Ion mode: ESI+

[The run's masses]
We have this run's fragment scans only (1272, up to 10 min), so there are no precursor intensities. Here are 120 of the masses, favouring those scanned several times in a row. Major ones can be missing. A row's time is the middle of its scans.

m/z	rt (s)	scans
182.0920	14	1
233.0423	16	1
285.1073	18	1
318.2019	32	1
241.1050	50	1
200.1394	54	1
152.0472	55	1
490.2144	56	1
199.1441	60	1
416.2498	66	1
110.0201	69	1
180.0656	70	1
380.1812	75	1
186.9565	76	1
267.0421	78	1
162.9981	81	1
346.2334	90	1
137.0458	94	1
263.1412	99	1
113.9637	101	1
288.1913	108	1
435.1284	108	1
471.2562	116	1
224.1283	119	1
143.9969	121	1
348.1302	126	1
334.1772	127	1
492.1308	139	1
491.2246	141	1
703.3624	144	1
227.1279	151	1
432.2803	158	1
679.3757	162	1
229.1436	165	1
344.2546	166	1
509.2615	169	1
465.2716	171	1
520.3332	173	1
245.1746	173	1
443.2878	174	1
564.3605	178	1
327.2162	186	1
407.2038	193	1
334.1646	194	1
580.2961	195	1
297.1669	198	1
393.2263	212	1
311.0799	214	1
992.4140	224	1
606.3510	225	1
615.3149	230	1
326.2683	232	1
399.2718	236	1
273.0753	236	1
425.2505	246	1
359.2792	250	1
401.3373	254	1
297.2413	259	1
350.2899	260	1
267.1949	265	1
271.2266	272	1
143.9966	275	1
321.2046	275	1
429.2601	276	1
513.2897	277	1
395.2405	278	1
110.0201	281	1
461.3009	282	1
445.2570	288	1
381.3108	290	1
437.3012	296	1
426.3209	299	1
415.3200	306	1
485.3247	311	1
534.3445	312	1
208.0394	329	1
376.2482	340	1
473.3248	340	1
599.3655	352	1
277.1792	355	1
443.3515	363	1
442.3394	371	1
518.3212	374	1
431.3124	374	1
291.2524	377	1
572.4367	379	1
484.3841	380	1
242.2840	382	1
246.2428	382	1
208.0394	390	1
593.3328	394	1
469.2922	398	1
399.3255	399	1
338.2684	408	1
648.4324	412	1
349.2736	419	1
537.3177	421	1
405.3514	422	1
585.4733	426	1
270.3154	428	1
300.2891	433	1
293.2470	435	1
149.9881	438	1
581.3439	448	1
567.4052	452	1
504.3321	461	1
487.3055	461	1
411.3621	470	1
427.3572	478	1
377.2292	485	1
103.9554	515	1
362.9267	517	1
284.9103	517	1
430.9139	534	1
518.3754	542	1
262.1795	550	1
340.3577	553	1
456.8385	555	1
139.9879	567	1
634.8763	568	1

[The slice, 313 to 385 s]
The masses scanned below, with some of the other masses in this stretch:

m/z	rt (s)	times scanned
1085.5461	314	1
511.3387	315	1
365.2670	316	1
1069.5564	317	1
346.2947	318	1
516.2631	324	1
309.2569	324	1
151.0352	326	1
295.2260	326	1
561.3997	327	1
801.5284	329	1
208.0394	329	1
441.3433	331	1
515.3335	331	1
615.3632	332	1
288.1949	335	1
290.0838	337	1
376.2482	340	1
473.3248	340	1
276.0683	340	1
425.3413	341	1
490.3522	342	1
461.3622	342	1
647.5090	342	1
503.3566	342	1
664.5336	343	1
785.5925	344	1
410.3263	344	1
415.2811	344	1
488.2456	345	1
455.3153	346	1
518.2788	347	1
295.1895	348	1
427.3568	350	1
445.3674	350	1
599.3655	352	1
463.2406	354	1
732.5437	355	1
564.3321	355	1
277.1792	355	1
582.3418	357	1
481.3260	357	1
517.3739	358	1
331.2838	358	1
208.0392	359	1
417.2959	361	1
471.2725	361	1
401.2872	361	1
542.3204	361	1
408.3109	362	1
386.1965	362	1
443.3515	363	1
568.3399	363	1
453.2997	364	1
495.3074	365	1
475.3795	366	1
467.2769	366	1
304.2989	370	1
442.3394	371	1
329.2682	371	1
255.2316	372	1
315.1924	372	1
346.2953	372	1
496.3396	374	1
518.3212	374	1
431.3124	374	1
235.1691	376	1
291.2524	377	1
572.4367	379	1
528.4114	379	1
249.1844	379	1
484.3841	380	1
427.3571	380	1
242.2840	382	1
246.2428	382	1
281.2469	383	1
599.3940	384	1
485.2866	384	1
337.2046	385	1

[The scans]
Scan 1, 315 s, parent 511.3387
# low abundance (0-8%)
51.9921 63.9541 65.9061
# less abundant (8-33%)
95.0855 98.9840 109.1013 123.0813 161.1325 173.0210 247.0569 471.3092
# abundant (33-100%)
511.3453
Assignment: Fragments with one fitting formula: 161.1325 C12H17+, 123.0813 C8H11O+, 109.1013 C8H13+, 95.0855 C7H11+. Tentative formulas, best first: C30H48NaO5+, score 0.13. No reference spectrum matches.

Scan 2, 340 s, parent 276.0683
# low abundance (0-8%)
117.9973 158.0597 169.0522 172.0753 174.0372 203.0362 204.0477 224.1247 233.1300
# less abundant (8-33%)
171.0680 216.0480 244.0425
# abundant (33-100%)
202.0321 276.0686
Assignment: Composition C14H14NO3S+; not identified further.
Fragment ions:
  m/z 158.0597 C10H8NO+
  m/z 171.0680 C11H9NO+•
  m/z 172.0753 C11H10NO+
  m/z 202.0321 C11H8NOS+ (C3H6O2 lost)
  m/z 216.0480 C12H10NOS+ (C2H4O2 lost)
  m/z 244.0425 C13H10NO2S+ (CH4O lost)
  m/z 276.0686 precursor

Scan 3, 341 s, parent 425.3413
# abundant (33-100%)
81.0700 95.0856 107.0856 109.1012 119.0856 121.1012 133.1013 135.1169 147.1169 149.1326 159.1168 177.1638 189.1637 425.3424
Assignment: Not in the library, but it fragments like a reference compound (CC(=CCCC(C)C1CCC2(C)C3=CCC4C(C)(C)C(=O)CCC4(C)C3CCC12C)C(=O)O) offset by -30.0106 = -CH2O. Likely C29H44O2, observed as [M+H]+. Treat the relationship as a lead only.
Fragment ions:
  m/z 81.0700 C6H9+
  m/z 95.0856 C7H11+
  m/z 107.0856 C8H11+
  m/z 109.1012 C8H13+
  m/z 119.0856 C9H11+
  m/z 121.1012 C9H13+
  m/z 133.1013 C10H13+
  m/z 135.1169 C10H15+
  m/z 147.1169 C11H15+
  m/z 149.1326 C11H17+
  m/z 159.1168 C12H15+
  m/z 177.1638 C13H21+
  m/z 189.1637 C14H21+
  m/z 425.3424 precursor

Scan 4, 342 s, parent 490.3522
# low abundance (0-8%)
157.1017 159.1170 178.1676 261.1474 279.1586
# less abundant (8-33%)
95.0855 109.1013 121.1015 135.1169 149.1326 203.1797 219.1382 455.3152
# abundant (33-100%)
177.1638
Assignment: Likely formula C29H44O5 ([M+NH4]+, ion C29H48NO5+).
Fragment ions:
  m/z 95.0855 C7H11+
  m/z 109.1013 C8H13+
  m/z 121.1015 C9H13+
  m/z 135.1169 C10H15+
  m/z 149.1326 C11H17+
  m/z 157.1017 C12H13+
  m/z 159.1170 C12H15+
  m/z 177.1638 C13H21+
  m/z 203.1797 C15H23+
  m/z 219.1382 C14H19O2+
  m/z 261.1474 C16H21O3+
  m/z 279.1586 C16H23O4+
  m/z 455.3152 C29H43O4+ (H2O + NH3 lost)

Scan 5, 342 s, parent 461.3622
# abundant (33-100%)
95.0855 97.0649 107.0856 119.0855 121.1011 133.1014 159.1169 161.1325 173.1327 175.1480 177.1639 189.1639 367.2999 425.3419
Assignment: Level 3: related to the [M+H-H2O]+ ion of Panaxatriol, CC1(C)CCCC(C)(C2CCC3(C)C2C(O)CC2C4(C)CCC(O)C(C)(C)C4C(O)CC23C)O1, with +O -CH2 (+1.9793 Da). That gives C29H49O4+. The scaffold is a hypothesis.
Fragment ions:
  m/z 95.0855 C7H11+
  m/z 97.0649 C6H9O+
  m/z 107.0856 C8H11+
  m/z 119.0855 C9H11+
  m/z 121.1011 C9H13+
  m/z 133.1014 C10H13+
  m/z 159.1169 C12H15+
  m/z 161.1325 C12H17+
  m/z 173.1327 C13H17+
  m/z 175.1480 C13H19+
  m/z 177.1639 C13H21+
  m/z 189.1639 C14H21+
  m/z 425.3419 C29H45O2+ (2 H2O lost)

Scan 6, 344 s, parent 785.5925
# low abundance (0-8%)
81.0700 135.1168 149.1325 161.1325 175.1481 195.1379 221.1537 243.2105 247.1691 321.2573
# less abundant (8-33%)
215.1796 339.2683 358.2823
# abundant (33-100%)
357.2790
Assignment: Composition C48H81O8+; not identified further. Class: Steroids and steroid derivatives.
Fragment ions:
  m/z 81.0700 C6H9+
  m/z 135.1168 C10H15+
  m/z 149.1325 C11H17+
  m/z 161.1325 C12H17+
  m/z 175.1481 C13H19+
  m/z 195.1379 C12H19O2+
  m/z 215.1796 C16H23+
  m/z 221.1537 C14H21O2+
  m/z 243.2105 C18H27+
  m/z 247.1691 C16H23O2+
  m/z 321.2573 C24H33+
  m/z 339.2683 C24H35O+
  m/z 357.2790 C24H37O2+

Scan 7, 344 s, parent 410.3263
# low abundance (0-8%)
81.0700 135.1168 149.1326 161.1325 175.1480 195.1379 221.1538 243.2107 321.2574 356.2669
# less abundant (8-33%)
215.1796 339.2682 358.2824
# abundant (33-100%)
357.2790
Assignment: [M+NH4]+ of C24H40O4: ChenoDeoxyCholic acid, CC(CCC(=O)O)C1CCC2C3C(O)CC4CC(O)CCC4(C)C3CCC12C, or an isomer much like it. Class: Steroids and steroid derivatives.
Fragment ions:
  m/z 81.0700 C6H9+
  m/z 135.1168 C10H15+
  m/z 149.1326 C11H17+
  m/z 161.1325 C12H17+
  m/z 175.1480 C13H19+
  m/z 195.1379 C12H19O2+
  m/z 215.1796 C16H23+
  m/z 221.1538 C14H21O2+
  m/z 321.2574 C24H33+
  m/z 339.2682 C24H35O+
  m/z 357.2790 C24H37O2+ (2 H2O + NH3 lost)

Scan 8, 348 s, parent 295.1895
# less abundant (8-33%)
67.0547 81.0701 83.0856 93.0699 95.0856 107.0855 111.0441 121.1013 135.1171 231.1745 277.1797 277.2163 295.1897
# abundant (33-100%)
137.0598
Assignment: Composition C17H27O4+; not identified further.
Fragment ions:
  m/z 67.0547 C5H7+
  m/z 81.0701 C6H9+
  m/z 83.0856 C6H11+
  m/z 93.0699 C7H9+
  m/z 95.0856 C7H11+
  m/z 107.0855 C8H11+
  m/z 111.0441 C6H7O2+
  m/z 121.1013 C9H13+
  m/z 135.1171 C10H15+
  m/z 137.0598 C8H9O2+
  m/z 231.1745 C16H23O+ (CH2O2 + H2O lost)
  m/z 277.1797 C17H25O3+ (H2O lost)
  m/z 295.1897 precursor

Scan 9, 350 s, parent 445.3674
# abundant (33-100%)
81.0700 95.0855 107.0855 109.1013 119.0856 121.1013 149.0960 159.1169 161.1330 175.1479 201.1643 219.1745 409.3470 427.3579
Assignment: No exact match. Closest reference: Allobetulin, CC1(C)CCC23CCC4(C)C(CCC5C6(C)CCC(O)C(C)(C)C6CCC54C)C2C1OC3 ([M+H]+ 443.3884), shifted by +1.9793 (+O -CH2). That gives C29H48O3 ([M+H]+). Treat the relationship as a lead only.
Fragment ions:
  m/z 81.0700 C6H9+
  m/z 95.0855 C7H11+
  m/z 107.0855 C8H11+
  m/z 109.1013 C8H13+
  m/z 119.0856 C9H11+
  m/z 121.1013 C9H13+
  m/z 149.0960 C10H13O+
  m/z 159.1169 C12H15+
  m/z 161.1330 C12H17+
  m/z 175.1479 C13H19+
  m/z 201.1643 C15H21+
  m/z 219.1745 C15H23O+
  m/z 409.3470 C29H45O+ (2 H2O lost)
  m/z 427.3579 C29H47O2+ (H2O lost)

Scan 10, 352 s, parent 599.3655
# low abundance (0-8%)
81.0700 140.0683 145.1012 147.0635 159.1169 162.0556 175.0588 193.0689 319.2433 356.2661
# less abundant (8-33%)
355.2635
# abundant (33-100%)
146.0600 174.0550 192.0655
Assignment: Likely formula C34H47NO7 ([M+NH4]+, ion C34H51N2O7+). Class: Steroids and steroid derivatives.
Fragment ions:
  m/z 146.0600 C9H8NO+
  m/z 174.0550 C10H8NO2+
  m/z 192.0655 C10H10NO3+
  m/z 355.2635 C24H35O2+
Candidates for C34H47NO7 [M+NH4]+, with the chance of each:
  CC(CCC(=O)O)C1CCC2C3C(O)CC4CC(OC(=O)CC5C(=O)Nc6ccccc65)CCC4(C)C3CC(O)C12C (in silico): 0.15
  other: 0.85

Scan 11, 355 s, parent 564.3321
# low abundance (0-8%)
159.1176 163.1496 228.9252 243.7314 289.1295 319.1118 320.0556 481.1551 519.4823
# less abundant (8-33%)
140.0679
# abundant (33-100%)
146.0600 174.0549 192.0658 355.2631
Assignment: Likely formula C34H45NO6 ([M+H]+, ion C34H46NO6+). Class: Steroids and steroid derivatives.
Fragment ions:
  m/z 146.0600 C9H8NO+
  m/z 159.1176 C12H15+
  m/z 174.0549 C10H8NO2+
  m/z 192.0658 C10H10NO3+
  m/z 355.2631 C24H35O2+
Candidates for C34H45NO6 [M+H]+, with the chance of each:
  CC(CCC(=O)O)C1CCC2C3C(=O)CC4CC(OC(=O)CC5C(=O)Nc6ccccc65)CCC4(C)C3CCC12C (in silico): 0.14
  CC(CCC(=O)O)C1CCC2C3CCC4CC(OC(=O)CC5C(=O)Nc6ccccc65)CCC4(C)C3CC(=O)C12C (in silico): 0.05
  other: 0.81

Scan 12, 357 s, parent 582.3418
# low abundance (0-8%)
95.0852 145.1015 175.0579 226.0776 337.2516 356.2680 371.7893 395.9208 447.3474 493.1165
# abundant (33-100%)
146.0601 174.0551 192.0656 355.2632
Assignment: Likely formula C34H47NO7 ([M+H]+, ion C34H48NO7+). Class: Steroids and steroid derivatives.
Fragment ions:
  m/z 146.0601 C9H8NO+
  m/z 174.0551 C10H8NO2+
  m/z 192.0656 C10H10NO3+
  m/z 355.2632 C24H35O2+
Candidates for C34H47NO7 [M+H]+, with the chance of each:
  CC(CCC(=O)O)C1CCC2C3C(O)CC4CC(OC(=O)CC5C(=O)Nc6ccccc65)CCC4(C)C3CC(O)C12C (in silico): 0.17
  other: 0.83

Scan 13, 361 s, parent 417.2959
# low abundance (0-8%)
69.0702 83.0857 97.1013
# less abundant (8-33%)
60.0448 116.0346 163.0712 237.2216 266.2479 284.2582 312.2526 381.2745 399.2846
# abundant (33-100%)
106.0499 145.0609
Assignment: Likely formula C21H40N2O6 ([M+H]+, ion C21H41N2O6+). Class: Carboxylic acids and derivatives.
Fragment ions:
  m/z 60.0448 C2H6NO+
  m/z 69.0702 C5H9+
  m/z 83.0857 C6H11+
  m/z 97.1013 C7H13+
  m/z 106.0499 C3H8NO3+
  m/z 116.0346 C4H6NO3+
  m/z 145.0609 C5H9N2O3+
  m/z 163.0712 C5H11N2O4+
  m/z 237.2216 C16H29O+
  m/z 266.2479 C17H32NO+
  m/z 284.2582 C17H34NO2+
  m/z 312.2526 C18H34NO3+
  m/z 381.2745 C21H37N2O4+ (2 H2O lost)
  m/z 399.2846 C21H39N2O5+ (H2O lost)
Candidates for C21H40N2O6 [M+H]+, with the chance of each:
  CCCCCCCCCCCCCC(O)CC(=O)NCC(=O)NC(CO)C(=O)O (in silico): 0.15
  CC(C)CCCCCCCCCCC(O)CC(=O)NCC(=O)NC(CO)C(=O)O (in silico): 0.06
  other: 0.79

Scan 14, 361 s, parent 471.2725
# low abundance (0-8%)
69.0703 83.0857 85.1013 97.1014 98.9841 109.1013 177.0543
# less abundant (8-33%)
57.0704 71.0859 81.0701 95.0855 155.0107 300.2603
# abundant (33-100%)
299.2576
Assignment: Lipid LPG 15:0 (C21H43O9P, [M+H]+); chains and positions are not fixed.
Fragment ions:
  m/z 57.0704 C4H9+
  m/z 69.0703 C5H9+
  m/z 71.0859 C5H11+
  m/z 81.0701 C6H9+
  m/z 83.0857 C6H11+
  m/z 85.1013 C6H13+
  m/z 95.0855 C7H11+
  m/z 98.9841 H4O4P+
  m/z 109.1013 C8H13+
  m/z 155.0107 C3H8O5P+
  m/z 177.0543 C10H9O3+
  m/z 299.2576 C18H35O3+

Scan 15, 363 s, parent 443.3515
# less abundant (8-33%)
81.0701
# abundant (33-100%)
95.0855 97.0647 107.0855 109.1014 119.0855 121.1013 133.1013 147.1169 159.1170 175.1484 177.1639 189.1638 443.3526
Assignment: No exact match. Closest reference: 22-Hydoxy-2-hopen-1-one, CC(C)(O)C1CCC2(C)C1CCC1(C)C2CCC2C3(C)C(=O)C=CC(C)(C)C3CCC21C ([M+H]+ 441.3727), shifted by +1.9793 (+O -CH2). Likely C29H46O3, observed as [M+H]+. Treat the relationship as a lead only.
Fragment ions:
  m/z 81.0701 C6H9+
  m/z 95.0855 C7H11+
  m/z 97.0647 C6H9O+
  m/z 107.0855 C8H11+
  m/z 109.1014 C8H13+
  m/z 119.0855 C9H11+
  m/z 121.1013 C9H13+
  m/z 133.1013 C10H13+
  m/z 147.1169 C11H15+
  m/z 159.1170 C12H15+
  m/z 175.1484 C13H19+
  m/z 177.1639 C13H21+
  m/z 189.1638 C14H21+
  m/z 443.3526 precursor

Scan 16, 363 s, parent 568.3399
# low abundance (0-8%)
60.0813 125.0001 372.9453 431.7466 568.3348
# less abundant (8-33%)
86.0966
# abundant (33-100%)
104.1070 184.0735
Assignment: Lipid: LPC 22:6 (C30H50NO7P, [M+H]+).
Fragment ions:
  m/z 86.0966 C5H12N+
  m/z 104.1070 C5H14NO+
  m/z 125.0001 C2H6O4P+
  m/z 184.0735 C5H15NO4P+
  m/z 568.3348 precursor

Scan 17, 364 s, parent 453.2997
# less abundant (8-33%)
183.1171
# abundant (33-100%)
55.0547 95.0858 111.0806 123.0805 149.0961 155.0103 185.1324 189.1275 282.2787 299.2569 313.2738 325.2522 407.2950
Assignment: Likely formula C29H40O4 ([M+H]+, ion C29H41O4+).
Fragment ions:
  m/z 55.0547 C4H7+
  m/z 95.0858 C7H11+
  m/z 111.0806 C7H11O+
  m/z 123.0805 C8H11O+
  m/z 149.0961 C10H13O+
  m/z 183.1171 C14H15+
  m/z 185.1324 C14H17+
  m/z 189.1275 C13H17O+
  m/z 299.2569 C18H35O3+
  m/z 325.2522 C23H33O+
  m/z 407.2950 C28H39O2+ (CH2O2 lost)

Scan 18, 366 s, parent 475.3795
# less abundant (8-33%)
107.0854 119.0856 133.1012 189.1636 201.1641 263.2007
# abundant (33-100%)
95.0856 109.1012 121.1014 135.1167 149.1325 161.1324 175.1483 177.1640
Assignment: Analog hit: Soyaspongenol C | CC1(C)C=CC2(C)CCC3(C)C(=CCC4C5(C)CCC(O)C(C)(CO)C5CCC43C)C2C1 | [M+H]+ | delta +34.0055 | +H2O2. That gives C30H50O4 ([M+H]+). Most simply two hydroxyls across a double bond, position undetermined. The scaffold is a hypothesis.
Fragment ions:
  m/z 95.0856 C7H11+
  m/z 107.0854 C8H11+
  m/z 109.1012 C8H13+
  m/z 119.0856 C9H11+
  m/z 121.1014 C9H13+
  m/z 133.1012 C10H13+
  m/z 135.1167 C10H15+
  m/z 149.1325 C11H17+
  m/z 161.1324 C12H17+
  m/z 175.1483 C13H19+
  m/z 177.1640 C13H21+
  m/z 189.1636 C14H21+
  m/z 201.1641 C15H21+
  m/z 263.2007 C17H27O2+

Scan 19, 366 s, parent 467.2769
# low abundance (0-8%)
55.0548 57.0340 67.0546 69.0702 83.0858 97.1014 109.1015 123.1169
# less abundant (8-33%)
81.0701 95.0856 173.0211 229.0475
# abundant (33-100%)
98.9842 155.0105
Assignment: Composition C22H44O8P+; not identified further. Class: Glycerophospholipids.
Fragment ions:
  m/z 67.0546 C5H7+
  m/z 69.0702 C5H9+
  m/z 81.0701 C6H9+
  m/z 83.0858 C6H11+
  m/z 95.0856 C7H11+
  m/z 98.9842 H4O4P+
  m/z 109.1015 C8H13+
  m/z 155.0105 C3H8O5P+
  m/z 173.0211 C3H10O6P+
  m/z 229.0475 C6H14O7P+

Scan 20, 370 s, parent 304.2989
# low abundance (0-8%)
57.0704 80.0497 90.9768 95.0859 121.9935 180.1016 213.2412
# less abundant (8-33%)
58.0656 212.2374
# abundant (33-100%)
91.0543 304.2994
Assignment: [M]+ of C21H38N: Benzododecinium, CCCCCCCCCCCC[N+](C)(C)Cc1ccccc1, or an isomer much like it. Class: Benzene and substituted derivatives.
Fragment ions:
  m/z 58.0656 C3H8N+
  m/z 91.0543 C7H7+
  m/z 212.2374 C14H30N+ (C7H8 lost)
  m/z 304.2994 precursor

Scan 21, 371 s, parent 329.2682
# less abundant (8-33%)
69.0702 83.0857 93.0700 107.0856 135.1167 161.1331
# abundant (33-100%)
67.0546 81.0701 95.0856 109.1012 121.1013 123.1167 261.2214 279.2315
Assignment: Likely formula C19H36O4 ([M+H]+, ion C19H37O4+).
Fragment ions:
  m/z 67.0546 C5H7+
  m/z 69.0702 C5H9+
  m/z 81.0701 C6H9+
  m/z 83.0857 C6H11+
  m/z 93.0700 C7H9+
  m/z 95.0856 C7H11+
  m/z 107.0856 C8H11+
  m/z 109.1012 C8H13+
  m/z 121.1013 C9H13+
  m/z 123.1167 C9H15+
  m/z 135.1167 C10H15+
  m/z 161.1331 C12H17+
  m/z 261.2214 C18H29O+
  m/z 279.2315 C18H31O2+

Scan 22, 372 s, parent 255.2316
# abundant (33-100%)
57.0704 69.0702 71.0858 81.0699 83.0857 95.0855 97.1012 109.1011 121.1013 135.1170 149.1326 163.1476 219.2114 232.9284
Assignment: Composition C16H31O2+; not identified further. Class: Fatty Acyls.
Fragment ions:
  m/z 57.0704 C4H9+
  m/z 69.0702 C5H9+
  m/z 71.0858 C5H11+
  m/z 81.0699 C6H9+
  m/z 83.0857 C6H11+
  m/z 95.0855 C7H11+
  m/z 97.1012 C7H13+
  m/z 109.1011 C8H13+
  m/z 121.1013 C9H13+
  m/z 135.1170 C10H15+
  m/z 219.2114 C16H27+ (2 H2O lost)

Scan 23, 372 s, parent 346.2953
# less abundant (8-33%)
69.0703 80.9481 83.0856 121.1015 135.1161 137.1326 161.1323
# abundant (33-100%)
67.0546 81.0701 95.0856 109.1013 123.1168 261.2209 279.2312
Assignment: Elutes with scan 21, and together they fit one molecule, C19H36O4, as [M+H]+ there and [M+NH4]+ here. That would make the ion C19H40NO4+.
Fragment ions:
  m/z 67.0546 C5H7+
  m/z 69.0703 C5H9+
  m/z 81.0701 C6H9+
  m/z 83.0856 C6H11+
  m/z 95.0856 C7H11+
  m/z 109.1013 C8H13+
  m/z 121.1015 C9H13+
  m/z 123.1168 C9H15+
  m/z 135.1161 C10H15+
  m/z 137.1326 C10H17+
  m/z 161.1323 C12H17+
  m/z 261.2209 C18H29O+
  m/z 279.2312 C18H31O2+

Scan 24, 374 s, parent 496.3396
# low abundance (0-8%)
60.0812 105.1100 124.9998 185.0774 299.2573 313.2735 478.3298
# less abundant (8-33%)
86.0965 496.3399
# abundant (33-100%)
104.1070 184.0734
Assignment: Fragments are those of a lysophosphatidylcholine. Mass fits LPC 16:0, C24H50NO7P, as [M+H]+. The spectrum gives chain length, not branching or attachment site.
Fragment ions:
  m/z 60.0812 C3H10N+
  m/z 86.0965 C5H12N+
  m/z 104.1070 C5H14NO+
  m/z 124.9998 C2H6O4P+
  m/z 184.0734 C5H15NO4P+
  m/z 478.3298 C24H49NO6P+ (H2O lost)
  m/z 496.3399 precursor

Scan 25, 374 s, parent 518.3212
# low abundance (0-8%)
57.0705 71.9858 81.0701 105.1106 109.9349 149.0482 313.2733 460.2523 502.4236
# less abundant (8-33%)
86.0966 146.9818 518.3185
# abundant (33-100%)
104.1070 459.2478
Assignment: Comes out with scan 24, and the two masses fit one molecule, C24H50NO7P, as [M+H]+ there and [M+Na]+ here. LPC 16:0, C24H50NO7P, [M+Na]+ (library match). (lysophosphatidylcholine).
Fragment ions:
  m/z 57.0705 C4H9+
  m/z 86.0966 C5H12N+
  m/z 104.1070 C5H14NO+
  m/z 146.9818 C2H5NaO4P+
  m/z 313.2733 C19H37O3+
  m/z 459.2478 C21H41NaO7P+ (C3H9N lost)
  m/z 518.3185 precursor

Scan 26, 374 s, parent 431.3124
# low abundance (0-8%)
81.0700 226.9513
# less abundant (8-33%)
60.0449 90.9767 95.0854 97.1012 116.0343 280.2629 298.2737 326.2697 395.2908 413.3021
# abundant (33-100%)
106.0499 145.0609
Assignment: Likely formula C22H42N2O6 ([M+H]+, ion C22H43N2O6+). Class: Carboxylic acids and derivatives.
Fragment ions:
  m/z 60.0449 C2H6NO+
  m/z 81.0700 C6H9+
  m/z 95.0854 C7H11+
  m/z 97.1012 C7H13+
  m/z 106.0499 C3H8NO3+
  m/z 116.0343 C4H6NO3+
  m/z 145.0609 C5H9N2O3+
  m/z 280.2629 C18H34NO+
  m/z 298.2737 C18H36NO2+
  m/z 326.2697 C19H36NO3+
  m/z 395.2908 C22H39N2O4+ (2 H2O lost)
  m/z 413.3021 C22H41N2O5+ (H2O lost)

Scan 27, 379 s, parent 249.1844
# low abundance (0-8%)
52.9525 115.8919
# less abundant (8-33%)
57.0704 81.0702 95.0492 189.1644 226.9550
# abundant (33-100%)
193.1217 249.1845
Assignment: Likely formula C16H24O2 ([M+H]+, ion C16H25O2+).
Fragment ions:
  m/z 57.0704 C4H9+
  m/z 81.0702 C6H9+
  m/z 95.0492 C6H7O+
  m/z 189.1644 C14H21+ (C2H4O2 lost)
  m/z 193.1217 C12H17O2+ (C4H8 lost)
  m/z 249.1845 precursor
Candidates for C16H24O2 [M+H]+, with the chance of each:
  3',5'-Bis(tert-butyl)-4'-hydroxyacetophenone, CC(=O)c1cc(C(C)(C)C)c(O)c(C(C)(C)C)c1: 0.13
  (4-tert-butylphenyl) hexanoate, CCCCCC(=O)Oc1ccc(C(C)(C)C)cc1 (in silico): 0.07
  other: 0.80

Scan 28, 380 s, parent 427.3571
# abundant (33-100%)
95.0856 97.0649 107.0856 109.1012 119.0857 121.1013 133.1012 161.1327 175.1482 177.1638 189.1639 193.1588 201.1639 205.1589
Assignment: Composition C29H47O2+; not identified further. Class: Prenol lipids.
Fragment ions:
  m/z 95.0856 C7H11+
  m/z 97.0649 C6H9O+
  m/z 107.0856 C8H11+
  m/z 109.1012 C8H13+
  m/z 119.0857 C9H11+
  m/z 121.1013 C9H13+
  m/z 133.1012 C10H13+
  m/z 161.1327 C12H17+
  m/z 175.1482 C13H19+
  m/z 177.1638 C13H21+
  m/z 189.1639 C14H21+
  m/z 193.1588 C13H21O+
  m/z 201.1639 C15H21+
  m/z 205.1589 C14H21O+

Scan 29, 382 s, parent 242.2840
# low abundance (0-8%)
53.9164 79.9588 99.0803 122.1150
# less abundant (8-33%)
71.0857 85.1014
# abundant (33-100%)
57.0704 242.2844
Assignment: Composition C16H36N+; not identified further. Class: Organonitrogen compounds.
Fragment ions:
  m/z 57.0704 C4H9+
  m/z 71.0857 C5H11+
  m/z 85.1014 C6H13+
  m/z 242.2844 precursor

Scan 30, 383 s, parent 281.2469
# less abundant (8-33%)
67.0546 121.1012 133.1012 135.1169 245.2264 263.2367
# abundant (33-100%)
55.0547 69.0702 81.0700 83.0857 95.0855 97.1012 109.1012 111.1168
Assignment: Composition C18H33O2+; not identified further. Class: Fatty Acyls.
Fragment ions:
  m/z 55.0547 C4H7+
  m/z 67.0546 C5H7+
  m/z 69.0702 C5H9+
  m/z 81.0700 C6H9+
  m/z 83.0857 C6H11+
  m/z 95.0855 C7H11+
  m/z 97.1012 C7H13+
  m/z 109.1012 C8H13+
  m/z 111.1168 C8H15+
  m/z 121.1012 C9H13+
  m/z 133.1012 C10H13+
  m/z 135.1169 C10H15+
  m/z 245.2264 C18H29+ (2 H2O lost)
  m/z 263.2367 C18H31O+ (H2O lost)

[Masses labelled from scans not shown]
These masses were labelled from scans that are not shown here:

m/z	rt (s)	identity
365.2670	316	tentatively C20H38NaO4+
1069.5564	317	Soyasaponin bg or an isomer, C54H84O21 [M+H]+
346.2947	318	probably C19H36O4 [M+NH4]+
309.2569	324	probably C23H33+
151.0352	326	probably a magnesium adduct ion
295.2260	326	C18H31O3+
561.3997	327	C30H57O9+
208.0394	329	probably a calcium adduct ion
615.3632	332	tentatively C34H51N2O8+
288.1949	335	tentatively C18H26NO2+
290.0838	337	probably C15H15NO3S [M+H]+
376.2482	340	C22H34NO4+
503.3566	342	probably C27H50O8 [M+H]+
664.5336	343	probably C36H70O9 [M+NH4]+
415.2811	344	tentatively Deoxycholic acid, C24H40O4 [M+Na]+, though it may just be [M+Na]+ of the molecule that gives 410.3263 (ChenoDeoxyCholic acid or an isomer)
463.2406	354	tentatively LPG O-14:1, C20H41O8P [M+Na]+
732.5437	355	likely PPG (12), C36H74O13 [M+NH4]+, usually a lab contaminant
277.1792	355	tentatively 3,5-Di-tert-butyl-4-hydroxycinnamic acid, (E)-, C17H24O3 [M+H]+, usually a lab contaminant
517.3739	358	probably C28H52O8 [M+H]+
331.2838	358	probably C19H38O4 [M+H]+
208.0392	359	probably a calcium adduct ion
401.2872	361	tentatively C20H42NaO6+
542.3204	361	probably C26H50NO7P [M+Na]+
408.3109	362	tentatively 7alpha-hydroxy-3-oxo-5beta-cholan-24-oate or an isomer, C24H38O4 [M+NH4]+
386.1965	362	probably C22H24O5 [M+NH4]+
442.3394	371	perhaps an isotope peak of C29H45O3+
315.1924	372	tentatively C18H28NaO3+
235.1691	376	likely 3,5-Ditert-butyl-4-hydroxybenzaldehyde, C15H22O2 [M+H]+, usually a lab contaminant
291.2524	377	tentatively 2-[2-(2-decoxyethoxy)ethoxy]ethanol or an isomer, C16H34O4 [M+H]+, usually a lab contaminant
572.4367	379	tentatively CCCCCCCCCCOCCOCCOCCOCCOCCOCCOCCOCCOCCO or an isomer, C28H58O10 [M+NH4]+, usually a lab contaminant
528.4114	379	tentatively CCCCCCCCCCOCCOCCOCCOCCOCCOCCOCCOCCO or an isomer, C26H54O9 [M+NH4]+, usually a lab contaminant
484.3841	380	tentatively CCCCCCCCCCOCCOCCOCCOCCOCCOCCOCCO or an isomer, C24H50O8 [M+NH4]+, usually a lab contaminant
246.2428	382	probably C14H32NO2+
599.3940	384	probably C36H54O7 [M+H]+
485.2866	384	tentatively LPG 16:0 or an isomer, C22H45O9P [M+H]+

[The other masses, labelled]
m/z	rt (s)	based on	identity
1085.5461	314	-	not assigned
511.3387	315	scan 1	not assigned
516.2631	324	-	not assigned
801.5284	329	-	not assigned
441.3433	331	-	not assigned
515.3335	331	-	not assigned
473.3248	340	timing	probably [M+H]+ of the molecule that gives 490.3522 (C29H44O5)
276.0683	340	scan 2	C14H14NO3S+
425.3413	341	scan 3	probably C29H44O2 [M+H]+
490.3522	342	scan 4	probably C29H44O5 [M+NH4]+
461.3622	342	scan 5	C29H49O4+
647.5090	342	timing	probably [M+H]+ of the molecule that gives 664.5336 (C36H70O9)
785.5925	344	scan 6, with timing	probably [2M+H]+ of the molecule that gives 410.3263 (ChenoDeoxyCholic acid or an isomer)
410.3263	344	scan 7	ChenoDeoxyCholic acid or an isomer, C24H40O4 [M+NH4]+
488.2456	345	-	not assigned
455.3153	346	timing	probably [M+H-H2O]+ of the molecule that gives 490.3522 (C29H44O5)
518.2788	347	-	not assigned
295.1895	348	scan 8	C17H27O4+
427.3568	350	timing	probably [M+H-H2O]+ of the molecule that gives 445.3674 (C29H48O3)
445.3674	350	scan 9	probably C29H48O3 [M+H]+
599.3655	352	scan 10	probably C34H47NO7 [M+NH4]+
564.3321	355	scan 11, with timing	probably [M+H-H2O]+ of the molecule that gives 582.3418 (C34H47NO7)
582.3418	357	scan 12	probably C34H47NO7 [M+H]+
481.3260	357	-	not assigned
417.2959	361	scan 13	probably C21H40N2O6 [M+H]+
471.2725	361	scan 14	LPG 15:0, C21H43O9P [M+H]+
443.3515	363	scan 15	probably C29H46O3 [M+H]+
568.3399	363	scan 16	LPC 22:6, C30H50NO7P [M+H]+
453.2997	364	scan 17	probably C29H40O4 [M+H]+
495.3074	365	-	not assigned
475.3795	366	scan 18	probably C30H50O4 [M+H]+
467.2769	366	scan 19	C22H44O8P+
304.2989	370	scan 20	Benzododecinium or an isomer, C21H38N [M]+, usually a lab contaminant
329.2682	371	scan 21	probably C19H36O4 [M+H]+
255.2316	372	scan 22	C16H31O2+
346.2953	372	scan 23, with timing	probably [M+NH4]+ of the molecule that gives 329.2682 (C19H36O4)
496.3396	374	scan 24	LPC 16:0, C24H50NO7P [M+H]+
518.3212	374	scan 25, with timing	probably [M+Na]+ of the molecule that gives 496.3396 (LPC 16:0)
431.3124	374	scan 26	probably C22H42N2O6 [M+H]+
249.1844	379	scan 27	probably C16H24O2 [M+H]+
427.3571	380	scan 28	C29H47O2+
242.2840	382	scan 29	C16H36N+
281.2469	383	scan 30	C18H33O2+
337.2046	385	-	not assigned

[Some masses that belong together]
- At 342 s, 3 masses probably come from one molecule, C29H44O5: 490.3522 [M+NH4]+, 473.3248 [M+H]+ and 455.3153 [M+H-H2O]+.
- At 343 s, 2 masses probably come from one molecule, C36H70O9: 664.5336 [M+NH4]+ and 647.5090 [M+H]+.
- At 344 s, 2 masses probably come from one molecule, ChenoDeoxyCholic acid or an isomer (C24H40O4): 410.3263 [M+NH4]+ and 785.5925 [2M+H]+.
- At 350 s, 2 masses probably come from one molecule, C29H48O3: 445.3674 [M+H]+ and 427.3568 [M+H-H2O]+.
- At 357 s, 2 masses probably come from one molecule, C34H47NO7: 582.3418 [M+H]+ and 564.3321 [M+H-H2O]+.
- At 371 s, 2 masses probably come from one molecule, C19H36O4: 329.2682 [M+H]+ and 346.2953 [M+NH4]+.
- At 374 s, 2 masses probably come from one molecule, LPC 16:0 (C24H50NO7P): 496.3396 [M+H]+ and 518.3212 [M+Na]+.